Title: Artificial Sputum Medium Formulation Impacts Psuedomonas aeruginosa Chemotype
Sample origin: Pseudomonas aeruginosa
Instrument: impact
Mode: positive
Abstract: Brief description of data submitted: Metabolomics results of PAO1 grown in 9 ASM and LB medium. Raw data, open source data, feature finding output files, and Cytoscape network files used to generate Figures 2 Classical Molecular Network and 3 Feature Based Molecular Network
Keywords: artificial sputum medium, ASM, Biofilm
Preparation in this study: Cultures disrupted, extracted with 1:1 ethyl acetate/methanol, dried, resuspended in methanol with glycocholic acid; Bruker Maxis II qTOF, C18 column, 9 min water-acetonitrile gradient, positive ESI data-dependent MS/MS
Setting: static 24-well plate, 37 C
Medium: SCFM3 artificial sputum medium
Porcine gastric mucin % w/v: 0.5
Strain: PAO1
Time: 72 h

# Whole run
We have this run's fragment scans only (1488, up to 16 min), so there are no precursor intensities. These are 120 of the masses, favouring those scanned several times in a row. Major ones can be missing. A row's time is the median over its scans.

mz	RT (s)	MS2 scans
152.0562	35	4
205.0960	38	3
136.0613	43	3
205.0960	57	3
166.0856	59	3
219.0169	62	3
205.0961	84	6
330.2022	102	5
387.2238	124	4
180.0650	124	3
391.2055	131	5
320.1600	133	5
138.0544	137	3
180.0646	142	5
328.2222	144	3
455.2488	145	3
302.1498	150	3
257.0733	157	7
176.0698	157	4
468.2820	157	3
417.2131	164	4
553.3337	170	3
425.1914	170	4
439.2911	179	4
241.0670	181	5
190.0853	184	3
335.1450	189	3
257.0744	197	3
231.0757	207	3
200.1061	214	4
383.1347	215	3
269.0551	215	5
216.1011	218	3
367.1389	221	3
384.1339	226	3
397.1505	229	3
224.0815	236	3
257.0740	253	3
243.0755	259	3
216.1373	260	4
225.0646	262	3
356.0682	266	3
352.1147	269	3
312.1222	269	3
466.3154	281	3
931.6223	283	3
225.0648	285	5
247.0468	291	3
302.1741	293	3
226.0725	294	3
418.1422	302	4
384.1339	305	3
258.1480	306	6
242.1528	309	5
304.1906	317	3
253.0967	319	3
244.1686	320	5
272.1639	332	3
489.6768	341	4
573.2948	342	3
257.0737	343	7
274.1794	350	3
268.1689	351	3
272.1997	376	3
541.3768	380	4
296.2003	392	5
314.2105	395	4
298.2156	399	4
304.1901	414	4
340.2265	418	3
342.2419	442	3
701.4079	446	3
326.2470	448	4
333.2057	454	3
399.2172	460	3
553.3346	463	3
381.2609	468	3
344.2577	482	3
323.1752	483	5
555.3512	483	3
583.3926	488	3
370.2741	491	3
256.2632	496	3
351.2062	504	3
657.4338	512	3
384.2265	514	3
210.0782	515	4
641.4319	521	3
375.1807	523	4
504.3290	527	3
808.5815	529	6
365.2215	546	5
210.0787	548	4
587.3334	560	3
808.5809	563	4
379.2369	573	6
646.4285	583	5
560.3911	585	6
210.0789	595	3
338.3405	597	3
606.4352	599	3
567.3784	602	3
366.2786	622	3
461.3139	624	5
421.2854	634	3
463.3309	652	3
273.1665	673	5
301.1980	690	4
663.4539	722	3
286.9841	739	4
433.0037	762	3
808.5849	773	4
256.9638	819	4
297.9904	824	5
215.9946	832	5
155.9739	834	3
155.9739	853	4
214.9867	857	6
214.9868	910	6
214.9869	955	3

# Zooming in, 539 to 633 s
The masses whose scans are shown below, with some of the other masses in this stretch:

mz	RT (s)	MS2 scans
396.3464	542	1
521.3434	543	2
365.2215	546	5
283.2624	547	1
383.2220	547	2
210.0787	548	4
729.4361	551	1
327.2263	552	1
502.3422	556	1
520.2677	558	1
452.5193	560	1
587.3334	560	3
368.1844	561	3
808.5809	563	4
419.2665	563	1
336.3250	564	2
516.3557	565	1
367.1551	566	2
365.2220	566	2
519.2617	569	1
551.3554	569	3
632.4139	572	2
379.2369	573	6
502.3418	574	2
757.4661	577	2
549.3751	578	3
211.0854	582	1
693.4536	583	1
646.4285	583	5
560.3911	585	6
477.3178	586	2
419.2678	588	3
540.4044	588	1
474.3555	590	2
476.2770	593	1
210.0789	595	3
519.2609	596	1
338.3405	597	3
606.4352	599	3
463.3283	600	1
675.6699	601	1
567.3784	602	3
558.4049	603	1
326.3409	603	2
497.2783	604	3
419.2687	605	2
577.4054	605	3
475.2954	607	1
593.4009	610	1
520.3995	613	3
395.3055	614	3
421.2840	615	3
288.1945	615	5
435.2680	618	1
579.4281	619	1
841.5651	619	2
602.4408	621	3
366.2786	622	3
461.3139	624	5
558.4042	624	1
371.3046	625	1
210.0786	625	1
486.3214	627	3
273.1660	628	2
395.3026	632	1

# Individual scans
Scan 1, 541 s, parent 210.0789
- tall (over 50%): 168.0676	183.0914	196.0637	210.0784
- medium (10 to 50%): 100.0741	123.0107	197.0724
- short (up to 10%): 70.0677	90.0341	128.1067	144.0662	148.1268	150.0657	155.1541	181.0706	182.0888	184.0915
Tentatively 3[N-Morpholino]propane sulfonic acid, O=S(=O)(O)CCCN1CCOCC1 (C7H15NO4S, [M+H]+). Likely class: Oxazinanes.
Annotated peaks: 90.0341: C6H4N+; 123.0107: C3H7O3S+ (loss of C4H9NO); 128.1067: C7H14NO+ (loss of H2O3S); 144.0662: C6H10NO3+; 168.0676: C5H14NO3S+ (loss of C2H2O); 196.0637: C6H14NO4S+ (loss of CH2); 210.0784: precursor
Structure candidates for C7H15NO4S [M+H]+, most likely first: 3[N-Morpholino]propane sulfonic acid, O=S(=O)(O)CCCN1CCOCC1: 0.69; something else: 0.31

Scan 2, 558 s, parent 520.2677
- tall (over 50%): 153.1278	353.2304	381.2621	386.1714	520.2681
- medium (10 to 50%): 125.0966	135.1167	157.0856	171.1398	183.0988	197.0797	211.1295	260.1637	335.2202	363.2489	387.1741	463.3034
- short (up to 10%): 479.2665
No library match. Formula: undetermined. Fragments with one fitting formula: 153.1278 C10H17O+, 135.1167 C10H15+, 125.0966 C8H13O+.

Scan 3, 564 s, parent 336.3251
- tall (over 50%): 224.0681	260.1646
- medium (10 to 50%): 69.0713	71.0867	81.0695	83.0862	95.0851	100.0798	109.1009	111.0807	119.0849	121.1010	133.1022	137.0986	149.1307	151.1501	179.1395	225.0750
Tentative composition C22H42NO+.

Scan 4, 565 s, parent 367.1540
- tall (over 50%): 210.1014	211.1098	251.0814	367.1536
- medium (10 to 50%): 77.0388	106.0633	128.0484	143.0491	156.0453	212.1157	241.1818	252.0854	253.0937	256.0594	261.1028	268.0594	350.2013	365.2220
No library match. Formula: undetermined. Fragments with one fitting formula: 77.0388 C6H5+.

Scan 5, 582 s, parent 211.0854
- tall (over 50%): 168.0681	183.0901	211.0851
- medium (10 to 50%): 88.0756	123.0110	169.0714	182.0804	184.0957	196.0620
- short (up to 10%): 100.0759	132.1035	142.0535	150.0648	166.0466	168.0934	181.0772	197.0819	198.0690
[M+H]+ of C13H10N2O, probably Pyocyanin, C[n+]1c2ccccc2nc2c([O-])cccc21. Likely class: Diazanaphthalenes.
Annotated peaks: 168.0681: C11H8N2+•; 183.0901: C12H11N2+ (loss of CO); 196.0620: C12H8N2O+•; 211.0851: precursor
Structure candidates for C13H10N2O [M+H]+, most likely first: Pyocyanin, C[n+]1c2ccccc2nc2c([O-])cccc21: 0.87; something else: 0.13

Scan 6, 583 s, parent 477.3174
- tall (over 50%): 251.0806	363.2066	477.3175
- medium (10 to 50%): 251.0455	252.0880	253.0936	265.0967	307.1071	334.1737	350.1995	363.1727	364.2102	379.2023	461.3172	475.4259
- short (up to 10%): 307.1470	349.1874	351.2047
Tentative composition C26H46NaO6+. This scan alone may not settle the call. Much of the strong signal is not assigned to this ion.

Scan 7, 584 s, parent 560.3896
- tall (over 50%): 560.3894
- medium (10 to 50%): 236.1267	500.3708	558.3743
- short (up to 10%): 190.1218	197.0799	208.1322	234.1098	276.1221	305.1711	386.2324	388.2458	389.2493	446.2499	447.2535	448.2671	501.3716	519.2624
Ion C31H55NNaO6+, likely [M+Na]+ of C31H55NO6; structure open.
Annotated peaks: 190.1218: C12H16NO+; 197.0799: C10H13O4+; 208.1322: C12H18NO2+; 234.1098: C11H17NNaO3+; 305.1711: C16H26NaO4+; 388.2458: C21H35NNaO4+; 446.2499: C23H37NNaO6+; 448.2671: C23H39NNaO6+; 500.3708: C29H51NNaO4+ (loss of C2H4O2); 560.3894: precursor

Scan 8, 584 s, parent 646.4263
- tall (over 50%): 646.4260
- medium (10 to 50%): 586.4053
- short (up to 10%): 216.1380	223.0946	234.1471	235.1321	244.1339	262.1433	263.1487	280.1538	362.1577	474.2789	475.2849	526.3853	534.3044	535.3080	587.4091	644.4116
Tentative composition C35H61NNaO8+.
Annotated peaks: 216.1380: C14H18NO+; 235.1321: C14H19O3+; 244.1339: C15H18NO2+; 262.1433: C15H20NO3+; 280.1538: C15H22NO4+; 362.1577: C17H25NNaO6+; 474.2789: C25H41NNaO6+; 534.3044: C27H45NNaO8+; 586.4053: C33H57NNaO6+ (loss of C2H4O2); 646.4260: precursor

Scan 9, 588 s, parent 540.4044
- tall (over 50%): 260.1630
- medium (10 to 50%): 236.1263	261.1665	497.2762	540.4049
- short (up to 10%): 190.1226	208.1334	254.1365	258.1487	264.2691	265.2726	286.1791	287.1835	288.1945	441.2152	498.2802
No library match. Formula candidates: C31H58NO4S+, score 0.40.

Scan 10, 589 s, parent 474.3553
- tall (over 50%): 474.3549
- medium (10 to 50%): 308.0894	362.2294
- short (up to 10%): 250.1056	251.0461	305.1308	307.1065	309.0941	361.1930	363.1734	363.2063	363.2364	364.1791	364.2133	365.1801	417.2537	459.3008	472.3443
Tentative composition C29H48NO4+.

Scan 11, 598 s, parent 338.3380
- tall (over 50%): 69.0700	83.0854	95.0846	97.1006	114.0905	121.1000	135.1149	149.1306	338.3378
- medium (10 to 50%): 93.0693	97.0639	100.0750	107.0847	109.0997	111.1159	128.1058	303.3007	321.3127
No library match. Formula: undetermined. Neutral losses: NH3 to 321.3127, H2O + NH3 to 303.3007. Fragments with one fitting formula: 111.1159 C8H15+, 97.1006 C7H13+, 93.0693 C7H9+, 83.0854 C6H11+, 69.0700 C5H9+.

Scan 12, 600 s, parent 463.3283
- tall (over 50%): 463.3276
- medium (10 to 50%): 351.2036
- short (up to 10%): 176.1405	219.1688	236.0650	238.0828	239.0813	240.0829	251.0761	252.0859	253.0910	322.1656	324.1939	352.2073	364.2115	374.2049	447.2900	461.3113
Ion C30H43N2O2+, likely [M+H]+ of C30H42N2O2; structure open. Likely class: Anthracenes. This scan alone may not settle the call.
Annotated peaks: 239.0813: C14H11N2O2+; 324.1939: C21H26NO2+; 351.2036: C22H27N2O2+; 463.3276: precursor
Structure candidates for C30H42N2O2 [M+H]+, most likely first: 1,4-bis(octylamino)anthracene-9,10-dione, CCCCCCCCNc1ccc(NCCCCCCCC)c2c1C(=O)c1ccccc1C2=O: 0.17; 1,4-bis(2-ethylhexylamino)anthracene-9,10-dione, CCCCC(CC)CNc1ccc(NCC(CC)CCCC)c2c1C(=O)c1ccccc1C2=O: 0.12; 1,5-bis(octylamino)anthracene-9,10-dione, CCCCCCCCNc1cccc2c1C(=O)c1cccc(NCCCCCCCC)c1C2=O: 0.10; 1,8-bis(octylamino)anthracene-9,10-dione, CCCCCCCCNc1cccc2c1C(=O)c1c(NCCCCCCCC)cccc1C2=O: 0.06; something else: 0.55

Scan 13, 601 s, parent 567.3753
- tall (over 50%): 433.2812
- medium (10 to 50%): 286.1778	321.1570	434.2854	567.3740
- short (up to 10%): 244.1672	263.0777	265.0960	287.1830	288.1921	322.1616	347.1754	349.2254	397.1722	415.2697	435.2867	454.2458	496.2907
Ion C34H51N2O5+, likely [M+H]+ of C34H50N2O5; structure open.
Annotated peaks: 265.0960: C16H13N2O2+; 286.1778: C18H24NO2+; 321.1570: C20H21N2O2+; 322.1616: C17H24NO5+; 349.2254: C23H29N2O+; 397.1722: C22H25N2O5+; 567.3740: precursor

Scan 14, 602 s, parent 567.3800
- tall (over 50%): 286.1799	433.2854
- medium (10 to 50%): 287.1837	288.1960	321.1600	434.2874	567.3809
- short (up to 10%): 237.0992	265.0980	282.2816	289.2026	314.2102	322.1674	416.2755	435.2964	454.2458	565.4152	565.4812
Ion C34H51N2O5+, likely [M+H]+ of C34H50N2O5; structure open.
Annotated peaks: 265.0980: C16H13N2O2+; 286.1799: C18H24NO2+; 288.1960: C18H26NO2+; 314.2102: C20H28NO2+; 321.1600: C20H21N2O2+; 567.3809: precursor

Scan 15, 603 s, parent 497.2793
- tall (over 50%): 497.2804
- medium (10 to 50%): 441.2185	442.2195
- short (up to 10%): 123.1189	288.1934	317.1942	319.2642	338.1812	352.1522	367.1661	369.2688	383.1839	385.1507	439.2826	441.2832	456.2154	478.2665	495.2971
Tentatively Cc1c(C)c(S(=O)(=O)NC(N)=NCCCC(N)C(=O)OC(C)(C)C)c(C)c2c1OC(C)(C)CC2 (C24H40N4O5S, [M+H]+). This scan alone may not settle the call.
Annotated peaks: 367.1661: C18H27N2O4S+; 369.2688: C19H37N4OS+; 383.1839: C18H29N3O4S+•; 385.1507: C16H25N4O5S+; 439.2826: C23H41N3O3S+•; 441.2185: C20H33N4O5S+ (loss of C4H8); 497.2804: precursor
Structure candidates for C24H40N4O5S [M+H]+, most likely first: Cc1c(C)c(S(=O)(=O)NC(N)=NCCCC(N)C(=O)OC(C)(C)C)c(C)c2c1OC(C)(C)CC2: 0.50; Cc1c(C)c(S(=O)(=O)NC(N)=NCCCCNC(=O)OC(C)(C)C)c(C)c2c1OC(C)(C)CC2: 0.04; something else: 0.46

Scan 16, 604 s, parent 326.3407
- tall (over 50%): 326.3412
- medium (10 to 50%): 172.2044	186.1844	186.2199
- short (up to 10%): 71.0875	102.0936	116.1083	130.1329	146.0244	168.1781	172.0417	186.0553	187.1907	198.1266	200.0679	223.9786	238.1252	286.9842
[M+H]+ of C21H43NO; probably N-decylundecanamide, CCCCCCCCCCNC(=O)CCCCCCCCCC or a near isomer. Likely class: Fatty Acyls.
Annotated peaks: 172.2044: C11H26N+; 186.1844: C11H24NO+; 186.2199: C12H28N+; 326.3412: precursor

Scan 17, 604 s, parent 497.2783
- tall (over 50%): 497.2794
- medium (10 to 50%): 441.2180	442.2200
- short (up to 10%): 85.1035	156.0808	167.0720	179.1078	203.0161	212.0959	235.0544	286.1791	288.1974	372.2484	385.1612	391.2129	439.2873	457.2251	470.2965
Tentatively Cc1c(C)c(S(=O)(=O)NC(N)=NCCCC(N)C(=O)OC(C)(C)C)c(C)c2c1OC(C)(C)CC2 (C24H40N4O5S, [M+H]+). This scan alone may not settle the call.
Annotated peaks: 156.0808: C11H10N+; 203.0161: C11H7O2S+; 212.0959: C7H18NO4S+; 286.1791: C18H24NO2+; 288.1974: C15H30NO2S+; 439.2873: C22H39N4O5+ (loss of C2H2S); 441.2180: C20H33N4O5S+ (loss of C4H8); 442.2200: C20H34N4O5S+•; 497.2794: precursor
Structure candidates for C24H40N4O5S [M+H]+, most likely first: Cc1c(C)c(S(=O)(=O)NC(N)=NCCCC(N)C(=O)OC(C)(C)C)c(C)c2c1OC(C)(C)CC2: 0.51; Cc1c(C)c(S(=O)(=O)NC(N)=NCCCCNC(=O)OC(C)(C)C)c(C)c2c1OC(C)(C)CC2: 0.04; something else: 0.45

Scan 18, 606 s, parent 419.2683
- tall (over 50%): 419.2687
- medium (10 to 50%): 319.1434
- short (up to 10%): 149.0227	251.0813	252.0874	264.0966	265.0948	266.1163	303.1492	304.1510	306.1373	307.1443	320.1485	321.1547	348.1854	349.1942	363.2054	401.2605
Tentative composition C27H35N2O2+.
Annotated peaks: 251.0813: C15H11N2O2+; 252.0874: C15H12N2O2+•; 265.0948: C16H13N2O2+; 266.1163: C17H16NO2+; 303.1492: C20H19N2O+; 306.1373: C19H18N2O2+•; 307.1443: C19H19N2O2+; 319.1434: C20H19N2O2+; 363.2054: C23H27N2O2+ (loss of C4H8); 401.2605: C27H33N2O+ (loss of H2O); 419.2687: precursor

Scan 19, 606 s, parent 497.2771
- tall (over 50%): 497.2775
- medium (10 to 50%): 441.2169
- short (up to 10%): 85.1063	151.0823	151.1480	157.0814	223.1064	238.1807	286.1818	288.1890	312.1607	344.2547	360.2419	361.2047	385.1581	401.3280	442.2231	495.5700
Tentatively Cc1c(C)c(S(=O)(=O)NC(N)=NCCCC(N)C(=O)OC(C)(C)C)c(C)c2c1OC(C)(C)CC2 (C24H40N4O5S, [M+H]+). This scan alone may not settle the call.
Annotated peaks: 151.1480: C11H19+; 223.1064: C11H15N2O3+; 238.1807: C14H24NO2+; 286.1818: C15H28NO2S+; 312.1607: C16H26NO3S+; 344.2547: C17H34N3O4+; 401.3280: C24H41N4O+ (loss of O4S); 441.2169: C20H33N4O5S+ (loss of C4H8); 497.2775: precursor
Structure candidates for C24H40N4O5S [M+H]+, most likely first: Cc1c(C)c(S(=O)(=O)NC(N)=NCCCC(N)C(=O)OC(C)(C)C)c(C)c2c1OC(C)(C)CC2: 0.50; Cc1c(C)c(S(=O)(=O)NC(N)=NCCCCNC(=O)OC(C)(C)C)c(C)c2c1OC(C)(C)CC2: 0.04; something else: 0.46

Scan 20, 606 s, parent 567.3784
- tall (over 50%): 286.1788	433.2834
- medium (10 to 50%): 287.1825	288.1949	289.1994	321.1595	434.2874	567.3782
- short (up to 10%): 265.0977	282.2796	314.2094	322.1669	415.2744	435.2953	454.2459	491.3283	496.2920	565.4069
Ion C34H51N2O5+, likely [M+H]+ of C34H50N2O5; structure open.
Annotated peaks: 286.1788: C18H24NO2+; 288.1949: C18H26NO2+; 321.1595: C20H21N2O2+; 433.2834: C28H37N2O2+; 491.3283: C31H43N2O3+ (loss of C3H8O2); 567.3782: precursor

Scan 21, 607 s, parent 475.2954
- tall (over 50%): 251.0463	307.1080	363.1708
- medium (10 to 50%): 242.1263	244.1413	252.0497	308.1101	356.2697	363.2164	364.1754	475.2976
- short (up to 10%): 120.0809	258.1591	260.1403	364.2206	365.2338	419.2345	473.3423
Tentatively bis(2,4-ditert-butylphenyl) hydrogen phosphate, CC(C)(C)c1ccc(OP(=O)(O)Oc2ccc(C(C)(C)C)cc2C(C)(C)C)c(C(C)(C)C)c1 (C28H43O4P, [M+H]+). Likely class: Organic phosphoric acids and derivatives.
Annotated peaks: 251.0463: C12H12O4P+; 307.1080: C16H20O4P+; 363.1708: C20H28O4P+; 419.2345: C24H36O4P+ (loss of C4H8); 475.2976: precursor
Structure candidates for C28H43O4P [M+H]+, most likely first: bis(2,4-ditert-butylphenyl) hydrogen phosphate, CC(C)(C)c1ccc(OP(=O)(O)Oc2ccc(C(C)(C)C)cc2C(C)(C)C)c(C(C)(C)C)c1: 0.68; something else: 0.32

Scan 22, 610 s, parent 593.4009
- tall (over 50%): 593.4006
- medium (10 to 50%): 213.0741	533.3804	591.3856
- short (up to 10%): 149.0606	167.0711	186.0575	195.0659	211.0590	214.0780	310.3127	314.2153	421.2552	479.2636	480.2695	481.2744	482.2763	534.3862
Composition C32H58NaO8+; not identified further.
Annotated peaks: 167.0711: C9H11O3+; 195.0659: C10H11O4+; 211.0590: C10H11O5+; 421.2552: C22H38NaO6+; 479.2636: C24H40NaO8+; 481.2744: C24H42NaO8+; 533.3804: C30H54NaO6+ (loss of C2H4O2); 593.4006: precursor

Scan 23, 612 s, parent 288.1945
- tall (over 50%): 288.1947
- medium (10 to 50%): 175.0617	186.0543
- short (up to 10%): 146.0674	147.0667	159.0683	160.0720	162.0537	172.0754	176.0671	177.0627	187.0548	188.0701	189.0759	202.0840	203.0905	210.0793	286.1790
Composition C18H26NO2+; not identified further.

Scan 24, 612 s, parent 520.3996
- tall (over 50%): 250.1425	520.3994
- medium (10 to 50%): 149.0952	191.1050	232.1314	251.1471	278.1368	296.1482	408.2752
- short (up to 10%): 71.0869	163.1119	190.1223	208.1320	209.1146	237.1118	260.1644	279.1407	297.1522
Tentative composition C28H58NO5S+. This scan alone may not settle the call.

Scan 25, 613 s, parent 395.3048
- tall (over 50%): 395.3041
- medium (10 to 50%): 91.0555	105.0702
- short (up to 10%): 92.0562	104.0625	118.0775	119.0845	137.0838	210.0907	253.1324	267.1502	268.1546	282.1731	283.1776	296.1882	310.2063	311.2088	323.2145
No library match. Formula: undetermined. Fragments with one fitting formula: 105.0702 C8H9+.

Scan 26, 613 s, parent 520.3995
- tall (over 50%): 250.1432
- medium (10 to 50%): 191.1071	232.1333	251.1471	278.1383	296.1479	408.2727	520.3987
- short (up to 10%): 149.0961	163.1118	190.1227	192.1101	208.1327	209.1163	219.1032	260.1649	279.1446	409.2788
Tentative composition C28H58NO5S+. This scan alone may not settle the call.

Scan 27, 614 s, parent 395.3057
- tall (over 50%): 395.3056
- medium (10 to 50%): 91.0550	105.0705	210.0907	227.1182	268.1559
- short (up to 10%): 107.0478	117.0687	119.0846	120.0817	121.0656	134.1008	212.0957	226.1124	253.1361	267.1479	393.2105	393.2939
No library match. Formula candidates: C26H39N2O+, score 0.12. Fragments with one fitting formula: 121.0656 C8H9O+, 120.0817 C8H10N+, 105.0705 C8H9+, 91.0550 C7H7+. Possible markers: 120.0817 (phenylalanine immonium), 91.0550 (benzyl or tropylium).

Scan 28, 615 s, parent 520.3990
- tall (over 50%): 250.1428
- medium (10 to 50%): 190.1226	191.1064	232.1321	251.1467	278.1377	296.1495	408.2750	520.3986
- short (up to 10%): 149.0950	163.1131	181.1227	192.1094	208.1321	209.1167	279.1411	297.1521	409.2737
Tentative composition C28H58NO5S+. This scan alone may not settle the call.

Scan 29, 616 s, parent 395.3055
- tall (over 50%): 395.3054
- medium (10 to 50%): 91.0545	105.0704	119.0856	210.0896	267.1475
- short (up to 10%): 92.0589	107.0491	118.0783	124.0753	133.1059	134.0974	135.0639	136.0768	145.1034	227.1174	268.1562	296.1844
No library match. Formula candidates: C26H39N2O+, score 0.16. Fragments with one fitting formula: 119.0856 C9H11+, 105.0704 C8H9+, 91.0545 C7H7+. Possible markers: 91.0545 (benzyl or tropylium).

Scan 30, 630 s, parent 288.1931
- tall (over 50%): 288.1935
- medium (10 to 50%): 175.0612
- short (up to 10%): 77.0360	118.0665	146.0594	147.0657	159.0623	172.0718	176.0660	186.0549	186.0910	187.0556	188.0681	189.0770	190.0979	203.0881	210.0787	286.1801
Composition C18H26NO2+; not identified further.

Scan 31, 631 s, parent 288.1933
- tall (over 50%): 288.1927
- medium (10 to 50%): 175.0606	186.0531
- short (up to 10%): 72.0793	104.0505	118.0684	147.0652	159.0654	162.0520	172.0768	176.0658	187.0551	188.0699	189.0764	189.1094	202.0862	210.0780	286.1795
Composition C18H26NO2+; not identified further. This scan alone may not settle the call.

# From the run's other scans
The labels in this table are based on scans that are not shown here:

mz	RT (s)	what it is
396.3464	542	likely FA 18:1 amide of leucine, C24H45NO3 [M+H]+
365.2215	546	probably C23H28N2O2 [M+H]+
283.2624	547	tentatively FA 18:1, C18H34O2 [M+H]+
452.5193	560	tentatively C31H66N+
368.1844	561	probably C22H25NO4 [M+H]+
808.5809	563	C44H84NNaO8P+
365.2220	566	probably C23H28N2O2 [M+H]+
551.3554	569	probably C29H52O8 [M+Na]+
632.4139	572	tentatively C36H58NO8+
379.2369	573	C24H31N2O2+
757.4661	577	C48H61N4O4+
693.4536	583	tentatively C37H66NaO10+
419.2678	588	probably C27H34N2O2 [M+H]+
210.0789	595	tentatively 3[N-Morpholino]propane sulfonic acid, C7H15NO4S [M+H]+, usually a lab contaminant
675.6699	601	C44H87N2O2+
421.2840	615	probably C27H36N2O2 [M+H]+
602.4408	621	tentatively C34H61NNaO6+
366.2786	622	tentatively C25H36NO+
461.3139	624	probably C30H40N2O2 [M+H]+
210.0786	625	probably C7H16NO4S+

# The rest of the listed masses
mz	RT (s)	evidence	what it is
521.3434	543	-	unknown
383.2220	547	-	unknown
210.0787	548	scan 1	tentatively 3[N-Morpholino]propane sulfonic acid, C7H15NO4S [M+H]+, usually a lab contaminant
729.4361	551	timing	probably [2M+H]+ of the molecule that gives 365.2215 (C23H28N2O2)
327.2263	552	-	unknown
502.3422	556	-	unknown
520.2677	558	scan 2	unknown
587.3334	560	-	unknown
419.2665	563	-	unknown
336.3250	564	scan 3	tentatively C22H42NO+
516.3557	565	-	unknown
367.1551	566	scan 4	unknown
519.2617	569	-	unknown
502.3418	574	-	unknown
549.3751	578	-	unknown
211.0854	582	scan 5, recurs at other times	likely Pyocyanin, C13H10N2O [M+H]+ (perhaps background, or a peak's tail)
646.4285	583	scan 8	tentatively C35H61NNaO8+
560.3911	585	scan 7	probably C31H55NO6 [M+Na]+
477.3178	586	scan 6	tentatively C26H46NaO6+ (the spectrum may be mixed)
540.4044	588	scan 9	unknown
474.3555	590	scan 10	tentatively C29H48NO4+
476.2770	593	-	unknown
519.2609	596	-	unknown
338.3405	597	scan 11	unknown
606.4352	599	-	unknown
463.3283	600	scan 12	probably C30H42N2O2 [M+H]+
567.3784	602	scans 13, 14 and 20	probably C34H50N2O5 [M+H]+
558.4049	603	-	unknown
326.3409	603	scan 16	likely N-decylundecanamide or an isomer, C21H43NO [M+H]+
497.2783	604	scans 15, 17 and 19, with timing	tentatively Cc1c(C)c(S(=O)(=O)NC(N)=NCCCC(N)C(=O)OC(C)(C)C)c(C)c2c1OC(C)(C)CC2, C24H40N4O5S [M+H]+, though it may just be [M+Na]+ of the molecule that gives 475.2954 (C28H43O4P), usually a lab contaminant
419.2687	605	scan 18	tentatively C27H35N2O2+
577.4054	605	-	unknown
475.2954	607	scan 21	tentatively bis(2,4-ditert-butylphenyl) hydrogen phosphate, C28H43O4P [M+H]+, usually a lab contaminant
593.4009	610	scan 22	C32H58NaO8+
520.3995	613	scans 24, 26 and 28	tentatively C28H58NO5S+
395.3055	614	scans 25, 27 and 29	unknown
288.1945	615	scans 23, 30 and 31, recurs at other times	probably C18H26NO2+ (perhaps background, or a peak's tail)
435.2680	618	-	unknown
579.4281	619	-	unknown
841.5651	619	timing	probably [2M+H]+ of the molecule that gives 421.2840 (C27H36N2O2)
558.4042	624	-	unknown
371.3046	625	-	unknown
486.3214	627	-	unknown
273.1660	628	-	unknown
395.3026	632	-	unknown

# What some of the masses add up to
- At 546 s, 2 masses probably come from one molecule, C23H28N2O2: 365.2215 [M+H]+ and 729.4361 [2M+H]+.
- At 615 s, 2 masses probably come from one molecule, C27H36N2O2: 421.2840 [M+H]+ and 841.5651 [2M+H]+.